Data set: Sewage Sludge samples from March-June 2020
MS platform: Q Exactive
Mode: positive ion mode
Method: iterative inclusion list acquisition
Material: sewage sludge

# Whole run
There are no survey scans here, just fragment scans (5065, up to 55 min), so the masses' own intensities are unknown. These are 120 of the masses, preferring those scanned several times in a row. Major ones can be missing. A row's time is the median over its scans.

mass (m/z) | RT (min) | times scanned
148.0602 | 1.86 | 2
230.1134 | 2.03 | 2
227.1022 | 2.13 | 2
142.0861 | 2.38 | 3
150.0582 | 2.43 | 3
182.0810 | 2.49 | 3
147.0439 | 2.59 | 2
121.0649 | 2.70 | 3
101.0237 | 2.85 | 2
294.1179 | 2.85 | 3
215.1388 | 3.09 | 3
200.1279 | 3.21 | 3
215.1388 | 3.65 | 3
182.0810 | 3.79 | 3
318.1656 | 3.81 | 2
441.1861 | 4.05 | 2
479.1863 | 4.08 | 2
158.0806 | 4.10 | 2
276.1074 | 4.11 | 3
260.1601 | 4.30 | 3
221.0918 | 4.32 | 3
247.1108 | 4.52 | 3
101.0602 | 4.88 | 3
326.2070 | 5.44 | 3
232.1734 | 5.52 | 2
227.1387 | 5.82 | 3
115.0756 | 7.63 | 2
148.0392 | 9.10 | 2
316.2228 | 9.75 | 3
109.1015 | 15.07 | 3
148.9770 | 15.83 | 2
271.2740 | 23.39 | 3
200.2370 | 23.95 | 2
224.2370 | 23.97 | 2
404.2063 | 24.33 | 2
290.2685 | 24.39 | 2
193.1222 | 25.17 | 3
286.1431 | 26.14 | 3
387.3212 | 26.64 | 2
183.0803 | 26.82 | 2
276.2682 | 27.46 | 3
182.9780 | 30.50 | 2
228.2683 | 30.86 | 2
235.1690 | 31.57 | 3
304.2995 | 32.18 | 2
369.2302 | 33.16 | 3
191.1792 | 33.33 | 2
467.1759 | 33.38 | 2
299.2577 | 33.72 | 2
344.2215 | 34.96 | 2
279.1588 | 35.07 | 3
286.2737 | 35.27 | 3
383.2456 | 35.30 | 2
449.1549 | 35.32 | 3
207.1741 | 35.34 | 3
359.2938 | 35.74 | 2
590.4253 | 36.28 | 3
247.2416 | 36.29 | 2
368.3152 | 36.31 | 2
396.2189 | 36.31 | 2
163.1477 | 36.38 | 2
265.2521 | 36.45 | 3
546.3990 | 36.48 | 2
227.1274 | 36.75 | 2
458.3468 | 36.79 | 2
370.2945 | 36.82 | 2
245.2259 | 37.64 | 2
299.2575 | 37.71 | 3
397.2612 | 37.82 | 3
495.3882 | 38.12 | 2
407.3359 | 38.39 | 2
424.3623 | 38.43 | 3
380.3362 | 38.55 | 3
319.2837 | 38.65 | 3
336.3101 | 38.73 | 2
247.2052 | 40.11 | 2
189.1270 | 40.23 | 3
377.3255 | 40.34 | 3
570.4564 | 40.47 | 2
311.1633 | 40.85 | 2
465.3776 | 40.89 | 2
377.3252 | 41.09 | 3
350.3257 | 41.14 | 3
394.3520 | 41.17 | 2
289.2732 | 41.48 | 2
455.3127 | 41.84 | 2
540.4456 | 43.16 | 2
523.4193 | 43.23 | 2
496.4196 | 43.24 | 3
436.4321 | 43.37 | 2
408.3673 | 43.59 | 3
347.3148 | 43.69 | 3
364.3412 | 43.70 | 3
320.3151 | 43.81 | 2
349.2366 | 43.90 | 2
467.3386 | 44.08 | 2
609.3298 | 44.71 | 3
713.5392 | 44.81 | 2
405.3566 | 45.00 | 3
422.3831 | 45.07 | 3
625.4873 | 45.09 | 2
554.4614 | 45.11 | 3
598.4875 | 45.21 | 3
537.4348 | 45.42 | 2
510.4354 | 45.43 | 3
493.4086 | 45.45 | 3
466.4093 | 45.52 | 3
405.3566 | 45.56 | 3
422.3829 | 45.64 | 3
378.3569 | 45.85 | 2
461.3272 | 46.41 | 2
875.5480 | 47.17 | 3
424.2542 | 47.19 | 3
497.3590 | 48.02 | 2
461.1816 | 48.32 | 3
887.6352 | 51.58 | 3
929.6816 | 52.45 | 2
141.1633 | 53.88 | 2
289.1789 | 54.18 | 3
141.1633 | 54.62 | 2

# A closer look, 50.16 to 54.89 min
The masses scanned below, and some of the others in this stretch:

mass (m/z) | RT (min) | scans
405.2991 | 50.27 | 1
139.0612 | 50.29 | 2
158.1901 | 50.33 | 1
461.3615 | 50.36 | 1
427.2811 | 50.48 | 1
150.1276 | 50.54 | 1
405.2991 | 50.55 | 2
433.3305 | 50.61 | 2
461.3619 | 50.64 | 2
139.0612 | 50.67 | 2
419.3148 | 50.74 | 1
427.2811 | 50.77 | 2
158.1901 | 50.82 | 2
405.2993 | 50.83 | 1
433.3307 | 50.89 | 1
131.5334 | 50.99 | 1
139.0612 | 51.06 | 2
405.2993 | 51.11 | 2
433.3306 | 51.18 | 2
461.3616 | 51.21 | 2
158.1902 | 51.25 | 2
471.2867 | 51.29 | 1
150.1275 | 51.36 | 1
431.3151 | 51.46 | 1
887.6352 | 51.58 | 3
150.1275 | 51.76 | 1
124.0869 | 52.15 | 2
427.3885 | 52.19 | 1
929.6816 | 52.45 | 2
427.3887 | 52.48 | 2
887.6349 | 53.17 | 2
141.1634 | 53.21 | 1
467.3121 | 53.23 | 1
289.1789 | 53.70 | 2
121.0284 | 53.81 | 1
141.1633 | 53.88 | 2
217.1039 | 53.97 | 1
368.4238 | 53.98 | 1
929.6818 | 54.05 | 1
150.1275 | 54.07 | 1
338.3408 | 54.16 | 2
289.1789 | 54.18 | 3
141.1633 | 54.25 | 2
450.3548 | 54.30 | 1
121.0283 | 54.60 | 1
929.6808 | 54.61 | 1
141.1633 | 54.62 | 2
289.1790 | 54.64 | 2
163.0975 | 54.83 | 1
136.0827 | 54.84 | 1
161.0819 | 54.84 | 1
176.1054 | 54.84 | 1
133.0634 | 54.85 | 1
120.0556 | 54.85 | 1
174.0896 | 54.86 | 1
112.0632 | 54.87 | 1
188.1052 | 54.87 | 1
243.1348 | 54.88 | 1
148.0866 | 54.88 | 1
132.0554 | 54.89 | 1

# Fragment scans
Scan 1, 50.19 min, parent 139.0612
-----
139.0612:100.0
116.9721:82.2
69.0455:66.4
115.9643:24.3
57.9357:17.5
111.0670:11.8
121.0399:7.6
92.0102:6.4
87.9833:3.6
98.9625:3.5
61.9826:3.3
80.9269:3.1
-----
Neutral losses: CO to 111.0670. Low-mass fragments fit 111.0670 C4H7N4+.

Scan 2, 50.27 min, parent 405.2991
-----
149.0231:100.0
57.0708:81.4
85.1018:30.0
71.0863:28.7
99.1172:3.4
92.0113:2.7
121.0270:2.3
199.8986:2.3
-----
Likely formula C25H40O4 ([M+H]+, ion C25H41O4+). Likely class: Benzene and substituted derivatives.
Structure candidates for C25H40O4 [M+H]+, most likely first:
- 1-O-heptyl 2-O-(8-methylnonyl) benzene-1,2-dicarboxylate, CCCCCCCOC(=O)c1ccccc1C(=O)OCCCCCCCC(C)C, p=0.20
- CC(C)CCCCCCCOC(=O)c1ccccc1C(=O)OCCCCC(C)C (in silico), p=0.10
- CC(C)CCCCCCOC(=O)c1ccccc1C(=O)OCCCCCC(C)C, p=0.05
- CCCCCCCCCCOC(=O)c1ccccc1C(=O)OC(C(C)C)C(C)C, p=0.04
- something else, p=0.61
Annotated peaks:
- m/z 57.0708 C4H9+
- m/z 71.0863 C5H11+
- m/z 85.1018 C6H13+
- m/z 149.0231 C8H5O3+

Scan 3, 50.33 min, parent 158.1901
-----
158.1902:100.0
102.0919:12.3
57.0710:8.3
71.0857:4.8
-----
The ion is C10H24N+. Likely class: Organonitrogen compounds. This scan alone may not settle the call.
Annotated peaks:
- m/z 57.0710 C4H9+
- m/z 71.0857 C5H11+ (loss of C5H13N)
- m/z 158.1902 C10H24N+ precursor

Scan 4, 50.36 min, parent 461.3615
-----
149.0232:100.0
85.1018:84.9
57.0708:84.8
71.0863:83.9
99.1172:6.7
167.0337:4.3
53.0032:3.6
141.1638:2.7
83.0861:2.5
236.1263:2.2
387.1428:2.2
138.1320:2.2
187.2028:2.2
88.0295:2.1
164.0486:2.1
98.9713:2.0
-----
Tentatively CC(C)CCCCCCCCOC(=O)c1ccccc1C(=O)OCCCCCCCC(C)C or a related isomer (C29H48O4, [M+H]+). Likely class: Benzene and substituted derivatives.
Structure candidates for C29H48O4 [M+H]+, most likely first:
- CC(C)CCCCCCCCOC(=O)c1ccccc1C(=O)OCCCCCCCC(C)C, p=0.16
- 1-O-decyl 2-O-undecyl benzene-1,2-dicarboxylate, CCCCCCCCCCCOC(=O)c1ccccc1C(=O)OCCCCCCCCCC, p=0.08
- CC(C)CCCCCCCCCCOC(=O)c1ccccc1C(=O)OCCCCCC(C)C, p=0.05
- 1-O-decyl 2-O-(9-methyldecyl) benzene-1,2-dicarboxylate, CCCCCCCCCCOC(=O)c1ccccc1C(=O)OCCCCCCCCC(C)C, p=0.04
- 2-O-(8-methylnonyl) 1-O-undecyl benzene-1,2-dicarboxylate, CCCCCCCCCCCOC(=O)c1ccccc1C(=O)OCCCCCCCC(C)C, p=0.03
- something else, p=0.64
Annotated peaks:
- m/z 57.0708 C4H9+
- m/z 71.0863 C5H11+
- m/z 85.1018 C6H13+
- m/z 99.1172 C7H15+
- m/z 149.0232 C8H5O3+
- m/z 167.0337 C8H7O4+

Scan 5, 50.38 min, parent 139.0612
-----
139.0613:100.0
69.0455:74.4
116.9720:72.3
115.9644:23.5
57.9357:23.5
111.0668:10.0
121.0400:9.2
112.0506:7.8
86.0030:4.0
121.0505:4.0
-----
Neutral losses: HCN to 112.0506, CO to 111.0668. Low-mass fragments fit 112.0506 C4H6N3O+, 111.0668 C4H7N4+.

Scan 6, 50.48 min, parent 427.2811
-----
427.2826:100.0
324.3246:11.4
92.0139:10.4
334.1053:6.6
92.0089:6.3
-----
The ion is C25H40NaO4+. This ion alone may not settle the call.

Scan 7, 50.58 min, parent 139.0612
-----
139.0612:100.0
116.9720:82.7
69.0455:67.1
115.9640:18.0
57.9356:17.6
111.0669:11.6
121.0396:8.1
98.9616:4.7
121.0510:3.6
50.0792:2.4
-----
Neutral losses: CO to 111.0669. Low-mass fragments fit 111.0669 C4H7N4+.

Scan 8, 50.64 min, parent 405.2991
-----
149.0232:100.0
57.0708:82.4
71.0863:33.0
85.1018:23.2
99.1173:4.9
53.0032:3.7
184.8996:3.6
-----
Likely formula C25H40O4 ([M+H]+, ion C25H41O4+). Likely class: Benzene and substituted derivatives.
Structure candidates for C25H40O4 [M+H]+, most likely first:
- 1-O-heptyl 2-O-(8-methylnonyl) benzene-1,2-dicarboxylate, CCCCCCCOC(=O)c1ccccc1C(=O)OCCCCCCCC(C)C, p=0.20
- CC(C)CCCCCCCOC(=O)c1ccccc1C(=O)OCCCCC(C)C (in silico), p=0.10
- CC(C)CCCCCCOC(=O)c1ccccc1C(=O)OCCCCCC(C)C, p=0.05
- CCCCCCCCCCOC(=O)c1ccccc1C(=O)OC(C(C)C)C(C)C, p=0.04
- something else, p=0.61
Annotated peaks:
- m/z 57.0708 C4H9+
- m/z 71.0863 C5H11+
- m/z 85.1018 C6H13+
- m/z 99.1173 C7H15+
- m/z 149.0232 C8H5O3+

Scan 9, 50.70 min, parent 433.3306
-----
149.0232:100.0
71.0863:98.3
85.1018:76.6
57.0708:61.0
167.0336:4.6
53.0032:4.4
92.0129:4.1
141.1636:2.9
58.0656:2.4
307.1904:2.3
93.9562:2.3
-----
Likely formula C27H44O4 ([M+H]+, ion C27H45O4+). Likely class: Benzene and substituted derivatives.
Structure candidates for C27H44O4 [M+H]+, most likely first:
- CC(C)CCCCCCCOC(=O)c1ccccc1C(=O)OCCCCCCC(C)C, p=0.14
- 2-O-decyl 1-O-nonyl benzene-1,2-dicarboxylate, CCCCCCCCCCOC(=O)c1ccccc1C(=O)OCCCCCCCCC, p=0.09
- something else, p=0.77
Annotated peaks:
- m/z 53.0032 C3HO+
- m/z 57.0708 C4H9+
- m/z 71.0863 C5H11+
- m/z 85.1018 C6H13+
- m/z 149.0232 C8H5O3+
- m/z 167.0336 C8H7O4+

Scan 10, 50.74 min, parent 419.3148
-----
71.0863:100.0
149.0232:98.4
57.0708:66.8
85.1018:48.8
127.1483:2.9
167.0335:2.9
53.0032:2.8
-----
Low-mass fragments fit 149.0232 C8H5O3+, 85.1018 C6H13+.

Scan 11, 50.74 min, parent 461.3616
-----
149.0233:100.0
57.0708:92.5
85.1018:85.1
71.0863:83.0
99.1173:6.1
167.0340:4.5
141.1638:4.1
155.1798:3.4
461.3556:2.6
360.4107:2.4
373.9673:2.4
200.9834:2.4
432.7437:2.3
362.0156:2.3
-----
Tentatively CC(C)CCCCCCCCOC(=O)c1ccccc1C(=O)OCCCCCCCC(C)C or a related isomer (C29H48O4, [M+H]+). Likely class: Benzene and substituted derivatives.
Structure candidates for C29H48O4 [M+H]+, most likely first:
- CC(C)CCCCCCCCOC(=O)c1ccccc1C(=O)OCCCCCCCC(C)C, p=0.16
- 1-O-decyl 2-O-undecyl benzene-1,2-dicarboxylate, CCCCCCCCCCCOC(=O)c1ccccc1C(=O)OCCCCCCCCCC, p=0.08
- CC(C)CCCCCCCCCCOC(=O)c1ccccc1C(=O)OCCCCCC(C)C, p=0.05
- 1-O-decyl 2-O-(9-methyldecyl) benzene-1,2-dicarboxylate, CCCCCCCCCCOC(=O)c1ccccc1C(=O)OCCCCCCCCC(C)C, p=0.04
- 2-O-(8-methylnonyl) 1-O-undecyl benzene-1,2-dicarboxylate, CCCCCCCCCCCOC(=O)c1ccccc1C(=O)OCCCCCCCC(C)C, p=0.03
- something else, p=0.64
Annotated peaks:
- m/z 57.0708 C4H9+
- m/z 71.0863 C5H11+
- m/z 85.1018 C6H13+
- m/z 99.1173 C7H15+
- m/z 141.1638 C10H21+
- m/z 149.0233 C8H5O3+
- m/z 167.0340 C8H7O4+

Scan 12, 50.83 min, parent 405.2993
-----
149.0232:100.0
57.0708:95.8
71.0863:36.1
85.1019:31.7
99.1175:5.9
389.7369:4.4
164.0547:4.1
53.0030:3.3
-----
Likely formula C25H40O4 ([M+H]+, ion C25H41O4+). Likely class: Benzene and substituted derivatives.
Structure candidates for C25H40O4 [M+H]+, most likely first:
- 1-O-heptyl 2-O-(8-methylnonyl) benzene-1,2-dicarboxylate, CCCCCCCOC(=O)c1ccccc1C(=O)OCCCCCCCC(C)C, p=0.20
- CC(C)CCCCCCCOC(=O)c1ccccc1C(=O)OCCCCC(C)C (in silico), p=0.10
- CC(C)CCCCCCOC(=O)c1ccccc1C(=O)OCCCCCC(C)C, p=0.05
- CCCCCCCCCCOC(=O)c1ccccc1C(=O)OC(C(C)C)C(C)C, p=0.04
- something else, p=0.61
Annotated peaks:
- m/z 57.0708 C4H9+
- m/z 71.0863 C5H11+
- m/z 85.1019 C6H13+
- m/z 99.1175 C7H15+
- m/z 149.0232 C8H5O3+

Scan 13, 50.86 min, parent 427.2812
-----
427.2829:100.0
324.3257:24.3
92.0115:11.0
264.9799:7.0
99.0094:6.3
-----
The ion is C25H40NaO4+. This ion alone may not settle the call.

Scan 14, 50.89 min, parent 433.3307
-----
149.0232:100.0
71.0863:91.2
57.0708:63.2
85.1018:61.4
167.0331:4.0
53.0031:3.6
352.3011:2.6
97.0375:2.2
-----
Likely formula C27H44O4 ([M+H]+, ion C27H45O4+). Likely class: Benzene and substituted derivatives.
Structure candidates for C27H44O4 [M+H]+, most likely first:
- CC(C)CCCCCCCOC(=O)c1ccccc1C(=O)OCCCCCCC(C)C, p=0.14
- 2-O-decyl 1-O-nonyl benzene-1,2-dicarboxylate, CCCCCCCCCCOC(=O)c1ccccc1C(=O)OCCCCCCCCC, p=0.09
- something else, p=0.77
Annotated peaks:
- m/z 57.0708 C4H9+
- m/z 71.0863 C5H11+
- m/z 85.1018 C6H13+
- m/z 149.0232 C8H5O3+

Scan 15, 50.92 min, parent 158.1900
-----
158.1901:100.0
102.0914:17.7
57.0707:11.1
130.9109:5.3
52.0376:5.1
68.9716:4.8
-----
The ion is C10H24N+.

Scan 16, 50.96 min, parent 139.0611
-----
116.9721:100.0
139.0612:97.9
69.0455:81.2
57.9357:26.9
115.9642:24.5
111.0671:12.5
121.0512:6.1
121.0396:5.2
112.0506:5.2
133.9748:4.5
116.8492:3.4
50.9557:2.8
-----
Neutral losses: CO to 111.0671. Low-mass fragments fit 121.0512 C5H5N4+, 112.0506 C4H6N3O+, 111.0671 C4H7N4+.

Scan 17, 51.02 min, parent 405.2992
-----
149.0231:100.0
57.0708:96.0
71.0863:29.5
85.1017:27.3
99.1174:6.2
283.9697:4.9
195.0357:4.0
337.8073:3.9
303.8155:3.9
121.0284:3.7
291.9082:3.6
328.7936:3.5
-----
Likely formula C25H40O4 ([M+H]+, ion C25H41O4+). Likely class: Benzene and substituted derivatives.
Structure candidates for C25H40O4 [M+H]+, most likely first:
- 1-O-heptyl 2-O-(8-methylnonyl) benzene-1,2-dicarboxylate, CCCCCCCOC(=O)c1ccccc1C(=O)OCCCCCCCC(C)C, p=0.20
- CC(C)CCCCCCCOC(=O)c1ccccc1C(=O)OCCCCC(C)C (in silico), p=0.10
- CC(C)CCCCCCOC(=O)c1ccccc1C(=O)OCCCCCC(C)C, p=0.05
- CCCCCCCCCCOC(=O)c1ccccc1C(=O)OC(C(C)C)C(C)C, p=0.04
- something else, p=0.61
Annotated peaks:
- m/z 57.0708 C4H9+
- m/z 71.0863 C5H11+
- m/z 85.1017 C6H13+
- m/z 99.1174 C7H15+
- m/z 149.0231 C8H5O3+

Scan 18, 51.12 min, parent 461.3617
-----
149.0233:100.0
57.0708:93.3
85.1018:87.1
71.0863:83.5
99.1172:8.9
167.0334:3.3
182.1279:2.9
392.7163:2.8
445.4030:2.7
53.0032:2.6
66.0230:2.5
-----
Tentatively CC(C)CCCCCCCCOC(=O)c1ccccc1C(=O)OCCCCCCCC(C)C or a related isomer (C29H48O4, [M+H]+). Likely class: Benzene and substituted derivatives.
Structure candidates for C29H48O4 [M+H]+, most likely first:
- CC(C)CCCCCCCCOC(=O)c1ccccc1C(=O)OCCCCCCCC(C)C, p=0.16
- 1-O-decyl 2-O-undecyl benzene-1,2-dicarboxylate, CCCCCCCCCCCOC(=O)c1ccccc1C(=O)OCCCCCCCCCC, p=0.08
- CC(C)CCCCCCCCCCOC(=O)c1ccccc1C(=O)OCCCCCC(C)C, p=0.05
- 1-O-decyl 2-O-(9-methyldecyl) benzene-1,2-dicarboxylate, CCCCCCCCCCOC(=O)c1ccccc1C(=O)OCCCCCCCCC(C)C, p=0.04
- 2-O-(8-methylnonyl) 1-O-undecyl benzene-1,2-dicarboxylate, CCCCCCCCCCCOC(=O)c1ccccc1C(=O)OCCCCCCCC(C)C, p=0.03
- something else, p=0.64
Annotated peaks:
- m/z 57.0708 C4H9+
- m/z 71.0863 C5H11+
- m/z 85.1018 C6H13+
- m/z 99.1172 C7H15+
- m/z 149.0233 C8H5O3+

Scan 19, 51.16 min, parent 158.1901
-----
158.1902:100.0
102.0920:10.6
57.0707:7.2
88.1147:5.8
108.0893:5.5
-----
The ion is C10H24N+.

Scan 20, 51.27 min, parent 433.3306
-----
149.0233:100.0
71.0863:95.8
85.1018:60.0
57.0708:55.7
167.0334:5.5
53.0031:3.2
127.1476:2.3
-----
Likely formula C27H44O4 ([M+H]+, ion C27H45O4+). Likely class: Benzene and substituted derivatives.
Structure candidates for C27H44O4 [M+H]+, most likely first:
- CC(C)CCCCCCCOC(=O)c1ccccc1C(=O)OCCCCCCC(C)C, p=0.14
- 2-O-decyl 1-O-nonyl benzene-1,2-dicarboxylate, CCCCCCCCCCOC(=O)c1ccccc1C(=O)OCCCCCCCCC, p=0.09
- something else, p=0.77
Annotated peaks:
- m/z 57.0708 C4H9+
- m/z 71.0863 C5H11+
- m/z 85.1018 C6H13+
- m/z 149.0233 C8H5O3+
- m/z 167.0334 C8H7O4+

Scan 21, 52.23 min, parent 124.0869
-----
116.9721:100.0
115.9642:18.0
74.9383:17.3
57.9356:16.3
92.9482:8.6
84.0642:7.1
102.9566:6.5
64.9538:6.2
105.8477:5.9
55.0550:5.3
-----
Reads as inorganic or metal-containing ion.

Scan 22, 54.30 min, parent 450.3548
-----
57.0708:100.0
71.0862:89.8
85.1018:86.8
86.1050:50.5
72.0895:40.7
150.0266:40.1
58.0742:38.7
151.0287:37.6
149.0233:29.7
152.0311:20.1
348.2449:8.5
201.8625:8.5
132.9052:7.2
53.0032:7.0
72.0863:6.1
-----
Low-mass fragments fit 149.0233 C8H5O3+, 85.1018 C6H13+.

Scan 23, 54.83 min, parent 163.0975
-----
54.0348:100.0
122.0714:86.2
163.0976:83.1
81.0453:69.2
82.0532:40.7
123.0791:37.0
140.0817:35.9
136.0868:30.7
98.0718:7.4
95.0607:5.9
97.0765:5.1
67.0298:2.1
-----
The ion is C8H11N4+.
Annotated peaks:
- m/z 54.0348 C3H4N+
- m/z 81.0453 C4H5N2+ (loss of C4H6N2)
- m/z 95.0607 C5H7N2+ (loss of C3H4N2)
- m/z 97.0765 C5H9N2+ (loss of C3H2N2)
- m/z 98.0718 C4H8N3+ (loss of C4H3N)
- m/z 122.0714 C6H8N3+ (loss of C2H3N)
- m/z 123.0791 C6H9N3+•
- m/z 136.0868 C7H10N3+ (loss of HCN)
- m/z 163.0976 C8H11N4+ precursor

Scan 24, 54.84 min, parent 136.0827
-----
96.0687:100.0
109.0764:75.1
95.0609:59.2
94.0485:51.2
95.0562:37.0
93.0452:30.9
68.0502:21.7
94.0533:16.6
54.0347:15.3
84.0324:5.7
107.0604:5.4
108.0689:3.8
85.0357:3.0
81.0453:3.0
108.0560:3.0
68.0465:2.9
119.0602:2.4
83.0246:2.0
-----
No confident match or formula.

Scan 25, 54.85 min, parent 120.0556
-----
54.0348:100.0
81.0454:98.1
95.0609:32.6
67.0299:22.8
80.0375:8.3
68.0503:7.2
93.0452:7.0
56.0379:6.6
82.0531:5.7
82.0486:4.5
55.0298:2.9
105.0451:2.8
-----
Likely formula C6H5N3 ([M+H]+, ion C6H6N3+).
Structure candidates for C6H5N3 [M+H]+, most likely first:
- imidazo[1,2-a]pyrazine, c1cn2ccnc2cn1, p=0.05
- 2-(isocyanomethyl)pyrazine, [C-]#[N+]Cc1cnccn1, p=0.05
- something else, p=0.90
Annotated peaks:
- m/z 54.0348 C3H4N+ (loss of C3H2N2)
- m/z 67.0299 C3H3N2+ (loss of C3H3N)
- m/z 81.0454 C4H5N2+ (loss of C2HN)
- m/z 93.0452 C5H5N2+ (loss of HCN)

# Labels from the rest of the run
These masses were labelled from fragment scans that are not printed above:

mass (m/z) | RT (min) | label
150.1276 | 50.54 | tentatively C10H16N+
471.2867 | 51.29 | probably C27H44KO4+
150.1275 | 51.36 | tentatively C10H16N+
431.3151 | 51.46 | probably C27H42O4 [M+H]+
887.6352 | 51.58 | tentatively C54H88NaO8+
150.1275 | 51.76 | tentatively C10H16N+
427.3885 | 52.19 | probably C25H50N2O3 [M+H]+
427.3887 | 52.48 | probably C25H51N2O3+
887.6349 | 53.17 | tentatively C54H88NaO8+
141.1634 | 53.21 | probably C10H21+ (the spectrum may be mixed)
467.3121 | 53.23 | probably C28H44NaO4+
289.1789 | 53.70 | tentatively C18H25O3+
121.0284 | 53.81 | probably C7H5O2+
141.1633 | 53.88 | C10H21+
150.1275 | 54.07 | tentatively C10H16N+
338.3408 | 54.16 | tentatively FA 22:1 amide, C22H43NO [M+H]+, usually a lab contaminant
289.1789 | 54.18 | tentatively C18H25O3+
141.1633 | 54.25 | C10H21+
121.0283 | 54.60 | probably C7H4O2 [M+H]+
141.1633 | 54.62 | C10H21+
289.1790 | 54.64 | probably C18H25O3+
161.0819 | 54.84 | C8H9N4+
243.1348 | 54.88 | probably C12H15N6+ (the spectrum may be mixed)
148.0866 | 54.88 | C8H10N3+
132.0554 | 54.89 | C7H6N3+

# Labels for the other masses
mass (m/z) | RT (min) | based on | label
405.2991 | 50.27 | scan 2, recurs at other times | probably C25H40O4 [M+H]+ (perhaps background, or a peak's tail)
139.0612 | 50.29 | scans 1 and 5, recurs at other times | unknown (perhaps background, or a peak's tail)
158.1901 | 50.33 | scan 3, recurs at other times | probably C10H24N+ (perhaps background, or a peak's tail)
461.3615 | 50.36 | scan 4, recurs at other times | tentatively CC(C)CCCCCCCCOC(=O)c1ccccc1C(=O)OCCCCCCCC(C)C or an isomer, C29H48O4 [M+H]+, usually a lab contaminant (perhaps background, or a peak's tail)
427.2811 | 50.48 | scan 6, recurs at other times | probably C25H40NaO4+ (perhaps background, or a peak's tail)
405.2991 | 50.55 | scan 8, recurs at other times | probably C25H40O4 [M+H]+ (perhaps background, or a peak's tail)
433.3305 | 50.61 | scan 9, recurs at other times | probably C27H44O4 [M+H]+ (perhaps background, or a peak's tail)
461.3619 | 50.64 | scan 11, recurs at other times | tentatively CC(C)CCCCCCCCOC(=O)c1ccccc1C(=O)OCCCCCCCC(C)C or an isomer, C29H48O4 [M+H]+, usually a lab contaminant (perhaps background, or a peak's tail)
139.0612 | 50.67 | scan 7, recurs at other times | unknown (perhaps background, or a peak's tail)
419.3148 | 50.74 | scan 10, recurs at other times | unknown (perhaps background, or a peak's tail)
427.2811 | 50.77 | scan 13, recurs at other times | probably C25H40NaO4+ (perhaps background, or a peak's tail)
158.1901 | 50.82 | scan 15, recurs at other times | probably C10H24N+ (perhaps background, or a peak's tail)
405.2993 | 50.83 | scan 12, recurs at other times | probably C25H40O4 [M+H]+ (perhaps background, or a peak's tail)
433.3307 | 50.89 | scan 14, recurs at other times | probably C27H44O4 [M+H]+ (perhaps background, or a peak's tail)
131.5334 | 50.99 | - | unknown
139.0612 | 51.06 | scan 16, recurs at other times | unknown (perhaps background, or a peak's tail)
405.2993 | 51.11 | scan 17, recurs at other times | probably C25H40O4 [M+H]+ (perhaps background, or a peak's tail)
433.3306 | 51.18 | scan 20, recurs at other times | probably C27H44O4 [M+H]+ (perhaps background, or a peak's tail)
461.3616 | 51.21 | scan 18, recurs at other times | tentatively CC(C)CCCCCCCCOC(=O)c1ccccc1C(=O)OCCCCCCCC(C)C or an isomer, C29H48O4 [M+H]+, usually a lab contaminant (perhaps background, or a peak's tail)
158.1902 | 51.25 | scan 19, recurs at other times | probably C10H24N+ (perhaps background, or a peak's tail)
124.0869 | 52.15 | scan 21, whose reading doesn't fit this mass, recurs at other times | unknown (perhaps background, or a peak's tail)
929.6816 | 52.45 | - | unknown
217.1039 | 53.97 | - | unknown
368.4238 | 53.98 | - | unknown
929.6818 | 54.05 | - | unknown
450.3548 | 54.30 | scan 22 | unknown
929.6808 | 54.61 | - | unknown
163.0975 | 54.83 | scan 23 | C8H11N4+
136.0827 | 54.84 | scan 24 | unknown
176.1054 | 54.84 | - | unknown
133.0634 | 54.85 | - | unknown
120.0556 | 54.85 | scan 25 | probably C6H5N3 [M+H]+
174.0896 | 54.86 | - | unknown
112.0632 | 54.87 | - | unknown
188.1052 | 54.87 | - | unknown